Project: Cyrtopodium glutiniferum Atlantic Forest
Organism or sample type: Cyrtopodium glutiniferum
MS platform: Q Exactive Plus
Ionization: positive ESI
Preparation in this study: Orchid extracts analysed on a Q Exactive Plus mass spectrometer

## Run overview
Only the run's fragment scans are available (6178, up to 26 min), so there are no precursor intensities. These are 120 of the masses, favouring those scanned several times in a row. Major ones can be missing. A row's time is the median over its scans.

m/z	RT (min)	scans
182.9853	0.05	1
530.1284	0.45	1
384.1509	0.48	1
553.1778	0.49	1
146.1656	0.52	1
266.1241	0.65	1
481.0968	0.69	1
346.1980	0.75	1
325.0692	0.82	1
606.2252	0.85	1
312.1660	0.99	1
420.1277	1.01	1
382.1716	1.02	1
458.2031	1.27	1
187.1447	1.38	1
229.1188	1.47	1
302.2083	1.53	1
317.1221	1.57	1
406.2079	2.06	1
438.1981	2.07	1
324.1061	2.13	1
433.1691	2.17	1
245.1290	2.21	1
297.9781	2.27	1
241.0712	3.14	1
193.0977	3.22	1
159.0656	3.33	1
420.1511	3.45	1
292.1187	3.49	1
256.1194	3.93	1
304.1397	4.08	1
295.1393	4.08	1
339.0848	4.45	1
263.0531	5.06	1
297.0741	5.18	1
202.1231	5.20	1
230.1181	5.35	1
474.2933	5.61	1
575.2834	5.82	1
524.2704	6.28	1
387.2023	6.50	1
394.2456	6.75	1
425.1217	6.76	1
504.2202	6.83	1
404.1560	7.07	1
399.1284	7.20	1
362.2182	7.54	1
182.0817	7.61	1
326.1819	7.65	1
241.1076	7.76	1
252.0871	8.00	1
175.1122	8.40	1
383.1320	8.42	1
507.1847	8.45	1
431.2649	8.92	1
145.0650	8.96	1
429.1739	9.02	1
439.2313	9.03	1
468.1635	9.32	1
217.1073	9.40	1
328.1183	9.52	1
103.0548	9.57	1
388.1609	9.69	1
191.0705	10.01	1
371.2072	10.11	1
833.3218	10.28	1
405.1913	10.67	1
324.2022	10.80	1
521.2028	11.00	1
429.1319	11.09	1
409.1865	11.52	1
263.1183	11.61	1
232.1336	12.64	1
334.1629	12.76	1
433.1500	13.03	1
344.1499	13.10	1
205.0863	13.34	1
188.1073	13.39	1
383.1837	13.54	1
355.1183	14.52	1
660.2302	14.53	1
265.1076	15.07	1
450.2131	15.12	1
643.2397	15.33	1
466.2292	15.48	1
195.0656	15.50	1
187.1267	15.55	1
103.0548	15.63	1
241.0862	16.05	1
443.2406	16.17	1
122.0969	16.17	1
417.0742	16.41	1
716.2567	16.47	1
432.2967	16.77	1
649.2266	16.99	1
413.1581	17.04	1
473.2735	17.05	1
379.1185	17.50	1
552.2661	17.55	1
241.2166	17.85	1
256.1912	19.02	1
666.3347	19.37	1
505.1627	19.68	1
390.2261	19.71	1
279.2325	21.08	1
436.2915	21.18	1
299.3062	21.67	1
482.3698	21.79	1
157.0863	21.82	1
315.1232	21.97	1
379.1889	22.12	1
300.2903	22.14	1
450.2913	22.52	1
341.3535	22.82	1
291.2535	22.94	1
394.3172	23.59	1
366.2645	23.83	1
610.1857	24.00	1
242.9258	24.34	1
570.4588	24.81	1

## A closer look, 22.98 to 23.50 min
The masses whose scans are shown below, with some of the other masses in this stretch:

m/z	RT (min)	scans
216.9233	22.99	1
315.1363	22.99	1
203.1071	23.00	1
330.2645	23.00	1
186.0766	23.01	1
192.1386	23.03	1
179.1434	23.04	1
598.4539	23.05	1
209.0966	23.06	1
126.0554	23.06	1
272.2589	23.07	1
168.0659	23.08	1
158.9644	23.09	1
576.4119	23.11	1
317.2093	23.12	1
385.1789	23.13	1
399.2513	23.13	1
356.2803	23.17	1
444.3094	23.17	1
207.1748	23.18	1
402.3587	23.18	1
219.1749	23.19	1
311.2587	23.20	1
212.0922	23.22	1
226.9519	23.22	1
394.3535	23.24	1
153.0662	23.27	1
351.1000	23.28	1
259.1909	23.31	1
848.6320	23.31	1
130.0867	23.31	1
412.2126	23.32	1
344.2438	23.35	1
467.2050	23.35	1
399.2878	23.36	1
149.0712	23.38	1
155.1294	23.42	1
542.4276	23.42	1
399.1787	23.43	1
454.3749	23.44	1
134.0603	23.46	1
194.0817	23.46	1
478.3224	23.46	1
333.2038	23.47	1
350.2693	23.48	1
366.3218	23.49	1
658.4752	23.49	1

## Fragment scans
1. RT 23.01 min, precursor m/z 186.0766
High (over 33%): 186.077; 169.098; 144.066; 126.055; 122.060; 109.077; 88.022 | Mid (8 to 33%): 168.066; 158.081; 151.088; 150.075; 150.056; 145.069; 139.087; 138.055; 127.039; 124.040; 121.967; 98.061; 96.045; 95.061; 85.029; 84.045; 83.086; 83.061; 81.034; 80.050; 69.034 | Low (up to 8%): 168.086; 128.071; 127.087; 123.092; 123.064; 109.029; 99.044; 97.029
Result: Composition C8H12NO4+; not identified further. (p = 1.00).
Assigned peaks:
  186.077 precursor
  168.066 C8H10NO3+ (loss of H2O)
  158.081 C7H12NO3+ (loss of CO)
  150.056 C8H8NO2+ (loss of 2 H2O)
  144.066 C6H10NO3+ (loss of C2H2O)
  138.055 C7H8NO2+ (loss of CH4O2)
  128.071 C6H10NO2+ (loss of C2H2O2)
  127.039 C6H7O3+ (loss of C2H5NO)
  126.055 C6H8NO2+ (loss of C2H4O2)
  124.040 C6H6NO2+ (loss of C2H6O2)
  122.060 C7H8NO+ (loss of CH2O2 + H2O)
  109.029 C6H5O2+ (loss of C2H7NO2)
  99.044 C5H7O2+ (loss of C3H5NO2)
  98.061 C5H8NO+ (loss of C3H4O3)
  97.029 C5H5O2+ (loss of C3H7NO2)
  96.045 C5H6NO+ (loss of C3H6O3)
  85.029 C4H5O2+ (loss of C4H7NO2)
  84.045 C4H6NO+ (loss of C4H6O3)
  83.086 C6H11+ (loss of C2HNO4)
  81.034 C5H5O+ (loss of C3H7NO3)
  80.050 C5H6N+ (loss of C3H6O4)
  69.034 C4H5O+ (loss of C4H7NO3)
Structure candidates, most likely first:
  N-Acetyl-D-Mannosamine, CC(=O)NC(C=O)C(O)C(O)C(O)CO as [M+H-2H2O]+ 22%
  2-Acetamidoglucal, CC(=O)NC1=COC(CO)C(O)C1O as [M+H-H2O]+ 6%
  CC(=O)NC1C2OCC(O2)C(O)C1O as [M+H-H2O]+ 4%
  other 68%

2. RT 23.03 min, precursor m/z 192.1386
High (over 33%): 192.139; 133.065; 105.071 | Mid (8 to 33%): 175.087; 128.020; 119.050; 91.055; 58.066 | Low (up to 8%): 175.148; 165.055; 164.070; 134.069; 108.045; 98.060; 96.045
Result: Composition C12H18NO+; not identified further. (p = 0.99).
Assigned peaks:
  192.139 precursor
  133.065 C9H9O+ (loss of C3H9N)
  119.050 C8H7O+ (loss of C4H11N)
  108.045 C6H6NO+ (loss of C6H12)
  105.071 C8H9+ (loss of C4H9NO)
  98.060 C5H8NO+ (loss of C7H10)
  96.045 C5H6NO+ (loss of C7H12)
  91.055 C7H7+ (loss of C5H11NO)
  58.066 C3H8N+ (loss of C9H10O)

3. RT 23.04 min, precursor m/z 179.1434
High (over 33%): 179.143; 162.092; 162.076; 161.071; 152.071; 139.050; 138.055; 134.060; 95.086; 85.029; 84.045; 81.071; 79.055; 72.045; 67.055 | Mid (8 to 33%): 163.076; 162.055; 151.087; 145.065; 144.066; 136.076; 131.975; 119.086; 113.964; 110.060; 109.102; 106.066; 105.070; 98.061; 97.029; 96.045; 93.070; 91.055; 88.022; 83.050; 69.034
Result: Composition C12H19O+; not identified further.

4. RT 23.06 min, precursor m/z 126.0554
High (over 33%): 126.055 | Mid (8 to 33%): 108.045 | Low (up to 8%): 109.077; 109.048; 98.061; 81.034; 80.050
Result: Composition C6H8NO2+; not identified further. Possibly formed in the source. (p = 1.00).
Assigned peaks:
  126.055 precursor
  108.045 C6H6NO+ (loss of H2O)
  98.061 C5H8NO+ (loss of CO)
  81.034 C5H5O+ (loss of CH3NO)
  80.050 C5H6N+ (loss of CH2O2)

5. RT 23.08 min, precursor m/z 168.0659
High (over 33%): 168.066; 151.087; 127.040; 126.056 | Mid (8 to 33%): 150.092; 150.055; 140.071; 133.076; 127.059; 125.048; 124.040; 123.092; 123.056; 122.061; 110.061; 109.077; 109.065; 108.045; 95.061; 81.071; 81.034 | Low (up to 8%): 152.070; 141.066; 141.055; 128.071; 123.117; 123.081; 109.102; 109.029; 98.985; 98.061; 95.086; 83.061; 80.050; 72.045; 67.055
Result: Composition C8H10NO3+; not identified further. (p = 1.00).
Assigned peaks:
  168.066 precursor
  150.055 C8H8NO2+ (loss of H2O)
  141.055 C7H9O3+ (loss of HCN)
  140.071 C7H10NO2+ (loss of CO)
  127.040 C6H7O3+ (loss of C2H3N)
  126.056 C6H8NO2+ (loss of C2H2O)
  125.048 C6H7NO2+•
  124.040 C6H6NO2+ (loss of C2H4O)
  122.061 C7H8NO+ (loss of CH2O2)
  110.061 C6H8NO+ (loss of C2H2O2)
  109.065 C7H9O+ (loss of CHNO2)
  109.029 C6H5O2+ (loss of C2H5NO)
  108.045 C6H6NO+ (loss of C2H4O2)
  98.061 C5H8NO+ (loss of C3H2O2)
  81.071 C6H9+ (loss of C2HNO3)
  81.034 C5H5O+ (loss of C3H5NO2)
  80.050 C5H6N+ (loss of C3H4O3)
  72.045 C3H6NO+ (loss of C5H4O2)
  67.055 C5H7+ (loss of C3H3NO3)

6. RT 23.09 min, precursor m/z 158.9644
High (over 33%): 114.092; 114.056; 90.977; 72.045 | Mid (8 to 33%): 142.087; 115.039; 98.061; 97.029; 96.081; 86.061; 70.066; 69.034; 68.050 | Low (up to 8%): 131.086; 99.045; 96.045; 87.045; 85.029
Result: Formula: undetermined. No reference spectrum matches.

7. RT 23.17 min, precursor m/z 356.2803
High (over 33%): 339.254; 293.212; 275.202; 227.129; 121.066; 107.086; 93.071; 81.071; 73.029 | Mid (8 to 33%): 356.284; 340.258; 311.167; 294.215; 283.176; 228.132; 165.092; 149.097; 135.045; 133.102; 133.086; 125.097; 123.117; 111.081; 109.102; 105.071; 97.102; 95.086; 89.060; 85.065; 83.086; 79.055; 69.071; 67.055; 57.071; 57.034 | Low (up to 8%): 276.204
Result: Composition C20H38NO4+; not identified further. (p = 0.99).
Assigned peaks:
  356.284 precursor
  339.254 C20H35O4+ (loss of NH3)
  293.212 C18H29O3+
  275.202 C18H27O2+
  227.129 C12H19O4+ (loss of C8H19N)
  165.092 C10H13O2+
  149.097 C10H13O+
  135.045 C8H7O2+
  133.102 C10H13+
  125.097 C8H13O+
  123.117 C9H15+
  121.066 C8H9O+
  111.081 C7H11O+
  109.102 C8H13+
  107.086 C8H11+
  105.071 C8H9+
  97.102 C7H13+
  95.086 C7H11+
  93.071 C7H9+
  85.065 C5H9O+
  83.086 C6H11+
  81.071 C6H9+
  79.055 C6H7+
  73.029 C3H5O2+
  69.071 C5H9+
  67.055 C5H7+
  57.071 C4H9+
  57.034 C3H5O+

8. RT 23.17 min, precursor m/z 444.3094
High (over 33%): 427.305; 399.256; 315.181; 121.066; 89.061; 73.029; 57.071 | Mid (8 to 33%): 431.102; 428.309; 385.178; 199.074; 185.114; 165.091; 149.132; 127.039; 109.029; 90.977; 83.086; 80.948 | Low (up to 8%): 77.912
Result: Fragments with one fitting formula: 127.039 C6H7O3+, 121.066 C8H9O+, 109.029 C6H5O2+, 89.061 C4H9O2+, 83.086 C6H11+, 73.029 C3H5O2+. Commonly read as 89.061 (polyethylene glycol unit), though other structures fit. Formula: undetermined. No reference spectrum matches.

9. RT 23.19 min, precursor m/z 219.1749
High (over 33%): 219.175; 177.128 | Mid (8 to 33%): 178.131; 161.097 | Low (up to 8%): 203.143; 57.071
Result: Likely formula C15H22O ([M+H]+, ion C15H23O+). (p = 0.95).
Assigned peaks:
  219.175 precursor
  177.128 C12H17O+ (loss of C3H6)
  161.097 C11H13O+ (loss of C4H10)
  57.071 C4H9+ (loss of C11H14O)

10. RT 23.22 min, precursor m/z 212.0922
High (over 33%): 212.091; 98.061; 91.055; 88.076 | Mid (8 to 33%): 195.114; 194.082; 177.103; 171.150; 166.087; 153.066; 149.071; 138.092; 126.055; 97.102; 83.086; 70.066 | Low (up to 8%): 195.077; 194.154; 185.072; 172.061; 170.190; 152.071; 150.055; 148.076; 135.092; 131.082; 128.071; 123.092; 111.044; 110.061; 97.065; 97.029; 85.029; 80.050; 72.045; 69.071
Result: Composition C10H14NO4+; not identified further. (p = 0.99).
Assigned peaks:
  212.091 precursor
  194.082 C10H12NO3+ (loss of H2O)
  172.061 C7H10NO4+ (loss of C3H4)
  166.087 C9H12NO2+ (loss of CH2O2)
  152.071 C8H10NO2+ (loss of C2H4O2)
  150.055 C8H8NO2+ (loss of C2H6O2)
  148.076 C9H10NO+ (loss of CH2O2 + H2O)
  138.092 C8H12NO+ (loss of C2H2O3)
  128.071 C6H10NO2+ (loss of C4H4O2)
  126.055 C6H8NO2+ (loss of C4H6O2)
  111.044 C6H7O2+ (loss of C4H7NO2)
  110.061 C6H8NO+ (loss of C4H6O3)
  98.061 C5H8NO+ (loss of C5H6O3)
  97.102 C7H13+ (loss of C3HNO4)
  97.065 C6H9O+ (loss of C4H5NO3)
  97.029 C5H5O2+ (loss of C5H9NO2)
  91.055 C7H7+ (loss of C3H7NO4)
  88.076 C4H10NO+ (loss of C6H4O3)
  85.029 C4H5O2+ (loss of C6H9NO2)
  83.086 C6H11+ (loss of C4H3NO4)
  80.050 C5H6N+ (loss of C5H8O4)
  72.045 C3H6NO+ (loss of C7H8O3)
  70.066 C4H8N+ (loss of C6H6O4)
  69.071 C5H9+ (loss of C5H5NO4)

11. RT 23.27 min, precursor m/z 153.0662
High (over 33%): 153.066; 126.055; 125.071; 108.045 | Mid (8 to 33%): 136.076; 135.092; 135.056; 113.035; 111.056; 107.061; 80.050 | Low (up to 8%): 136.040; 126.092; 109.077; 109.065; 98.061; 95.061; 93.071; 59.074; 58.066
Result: Likely formula C7H8N2O2 ([M+H]+, ion C7H9N2O2+). (p = 0.82).
Assigned peaks:
  153.066 precursor
  136.040 C7H6NO2+ (loss of NH3)
  135.056 C7H7N2O+ (loss of H2O)
  126.055 C6H8NO2+ (loss of HCN)
  125.071 C6H9N2O+ (loss of CO)
  113.035 C4H5N2O2+ (loss of C3H4)
  111.056 C5H7N2O+ (loss of C2H2O)
  109.077 C6H9N2+ (loss of CO2)
  108.045 C6H6NO+ (loss of CH3NO)
  107.061 C6H7N2+ (loss of CH2O2)
  98.061 C5H8NO+ (loss of C2HNO)
  95.061 C5H7N2+ (loss of C2H2O2)
  80.050 C5H6N+ (loss of C2H3NO2)

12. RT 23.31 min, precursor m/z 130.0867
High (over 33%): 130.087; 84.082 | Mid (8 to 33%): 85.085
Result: Likely formula C6H11NO2 ([M+H]+, ion C6H12NO2+). (p = 0.96). Class: Carboxylic acids and derivatives.
Assigned peaks:
  130.087 precursor
  84.082 C5H10N+ (loss of CH2O2)
Structure candidates for C6H11NO2 [M+H]+, most likely first:
  Pipecolic acid, O=C(O)C1CCCCN1 30%
  other 70%

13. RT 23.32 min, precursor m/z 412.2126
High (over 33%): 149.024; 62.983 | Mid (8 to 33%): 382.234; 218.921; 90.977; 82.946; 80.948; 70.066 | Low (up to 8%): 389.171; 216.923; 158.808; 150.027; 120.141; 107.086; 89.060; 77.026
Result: Fragments with one fitting formula: 149.024 C8H5O3+, 107.086 C8H11+, 89.060 C4H9O2+, 70.066 C4H8N+. Commonly read as 149.024 (phthalate), though other structures fit. Formula: undetermined. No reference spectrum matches.

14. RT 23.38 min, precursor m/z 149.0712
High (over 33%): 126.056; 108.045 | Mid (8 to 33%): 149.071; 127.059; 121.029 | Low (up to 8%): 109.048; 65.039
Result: Ion formula probably C8H9N2O+.

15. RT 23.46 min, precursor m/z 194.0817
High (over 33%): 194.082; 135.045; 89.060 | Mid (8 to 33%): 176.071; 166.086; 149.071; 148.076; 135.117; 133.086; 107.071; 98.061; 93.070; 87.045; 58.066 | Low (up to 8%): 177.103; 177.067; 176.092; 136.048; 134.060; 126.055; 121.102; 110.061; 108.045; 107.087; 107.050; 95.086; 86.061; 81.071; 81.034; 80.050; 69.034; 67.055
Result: Composition C10H12NO3+; not identified further. (p = 0.99).
Assigned peaks:
  194.082 precursor
  176.071 C10H10NO2+ (loss of H2O)
  166.086 C9H12NO2+ (loss of CO)
  148.076 C9H10NO+ (loss of CH2O2)
  135.045 C8H7O2+ (loss of C2H5NO)
  134.060 C8H8NO+ (loss of C2H4O2)
  126.055 C6H8NO2+ (loss of C4H4O)
  110.061 C6H8NO+ (loss of C4H4O2)
  108.045 C6H6NO+ (loss of C4H6O2)
  107.087 C8H11+ (loss of C2HNO3)
  107.050 C7H7O+ (loss of C3H5NO2)
  98.061 C5H8NO+ (loss of C5H4O2)
  95.086 C7H11+ (loss of C3HNO3)
  93.070 C7H9+ (loss of C3H3NO3)
  89.060 C4H9O2+ (loss of C6H3NO)
  87.045 C4H7O2+ (loss of C6H5NO)
  86.061 C4H8NO+ (loss of C6H4O2)
  81.071 C6H9+ (loss of C4H3NO3)
  81.034 C5H5O+ (loss of C5H7NO2)
  80.050 C5H6N+ (loss of C5H6O3)
  69.034 C4H5O+ (loss of C6H7NO2)
  67.055 C5H7+ (loss of C5H5NO3)
  58.066 C3H8N+ (loss of C7H4O3)

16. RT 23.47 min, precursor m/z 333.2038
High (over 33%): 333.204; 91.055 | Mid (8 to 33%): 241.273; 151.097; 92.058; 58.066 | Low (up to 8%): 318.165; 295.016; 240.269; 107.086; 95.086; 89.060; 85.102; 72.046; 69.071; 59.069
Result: Ion formula probably C18H30NaO4+. The call may need more than this one scan.

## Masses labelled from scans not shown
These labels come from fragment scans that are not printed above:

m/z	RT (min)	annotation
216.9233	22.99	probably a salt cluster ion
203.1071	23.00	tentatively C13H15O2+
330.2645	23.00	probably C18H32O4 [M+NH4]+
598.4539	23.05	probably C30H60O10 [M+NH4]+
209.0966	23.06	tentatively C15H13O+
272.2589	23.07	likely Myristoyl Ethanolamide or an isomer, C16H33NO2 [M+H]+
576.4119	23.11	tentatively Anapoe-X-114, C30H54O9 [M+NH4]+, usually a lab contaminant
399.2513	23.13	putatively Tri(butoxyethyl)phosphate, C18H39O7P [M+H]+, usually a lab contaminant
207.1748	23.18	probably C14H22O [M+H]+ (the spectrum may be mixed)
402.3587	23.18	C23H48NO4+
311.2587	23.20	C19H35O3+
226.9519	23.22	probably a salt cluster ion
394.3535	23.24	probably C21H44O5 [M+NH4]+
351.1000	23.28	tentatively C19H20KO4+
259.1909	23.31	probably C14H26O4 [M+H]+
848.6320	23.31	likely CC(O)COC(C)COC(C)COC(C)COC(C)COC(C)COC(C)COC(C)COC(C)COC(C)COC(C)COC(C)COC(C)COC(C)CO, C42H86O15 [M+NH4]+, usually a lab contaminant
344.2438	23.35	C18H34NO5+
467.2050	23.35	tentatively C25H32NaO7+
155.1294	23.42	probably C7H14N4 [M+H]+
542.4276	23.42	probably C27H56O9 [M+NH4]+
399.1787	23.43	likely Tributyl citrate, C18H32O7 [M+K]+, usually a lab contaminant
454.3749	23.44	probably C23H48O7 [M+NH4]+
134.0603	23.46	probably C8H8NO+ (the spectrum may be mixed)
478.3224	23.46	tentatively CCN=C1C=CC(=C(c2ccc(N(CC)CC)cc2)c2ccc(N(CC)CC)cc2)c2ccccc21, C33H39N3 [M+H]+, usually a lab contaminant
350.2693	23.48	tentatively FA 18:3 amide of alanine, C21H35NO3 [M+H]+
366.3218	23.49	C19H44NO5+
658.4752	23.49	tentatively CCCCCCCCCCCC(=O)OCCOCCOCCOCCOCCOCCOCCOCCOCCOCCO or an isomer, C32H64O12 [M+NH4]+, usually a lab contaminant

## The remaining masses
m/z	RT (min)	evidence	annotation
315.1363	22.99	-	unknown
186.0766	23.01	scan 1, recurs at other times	C8H12NO4+ (perhaps background, or a peak's tail)
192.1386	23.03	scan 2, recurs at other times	C12H18NO+ (perhaps background, or a peak's tail)
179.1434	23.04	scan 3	probably C12H19O+
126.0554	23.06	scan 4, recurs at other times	C6H8NO2+ (perhaps background, or a peak's tail)
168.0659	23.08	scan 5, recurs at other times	C8H10NO3+ (perhaps background, or a peak's tail)
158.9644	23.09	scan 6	unknown
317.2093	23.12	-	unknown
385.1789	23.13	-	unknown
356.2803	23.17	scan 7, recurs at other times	C20H38NO4+ (perhaps background, or a peak's tail)
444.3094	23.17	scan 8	unknown
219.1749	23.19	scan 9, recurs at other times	probably C15H22O [M+H]+ (perhaps background, or a peak's tail)
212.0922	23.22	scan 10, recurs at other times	C10H14NO4+ (perhaps background, or a peak's tail)
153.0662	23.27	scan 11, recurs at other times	probably C7H8N2O2 [M+H]+ (perhaps background, or a peak's tail)
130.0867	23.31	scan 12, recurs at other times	probably C6H11NO2 [M+H]+ (perhaps background, or a peak's tail)
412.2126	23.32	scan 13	unknown
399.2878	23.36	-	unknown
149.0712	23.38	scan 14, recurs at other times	tentatively C8H9N2O+ (perhaps background, or a peak's tail)
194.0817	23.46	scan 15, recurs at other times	C10H12NO3+ (perhaps background, or a peak's tail)
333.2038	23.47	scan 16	tentatively C18H30NaO4+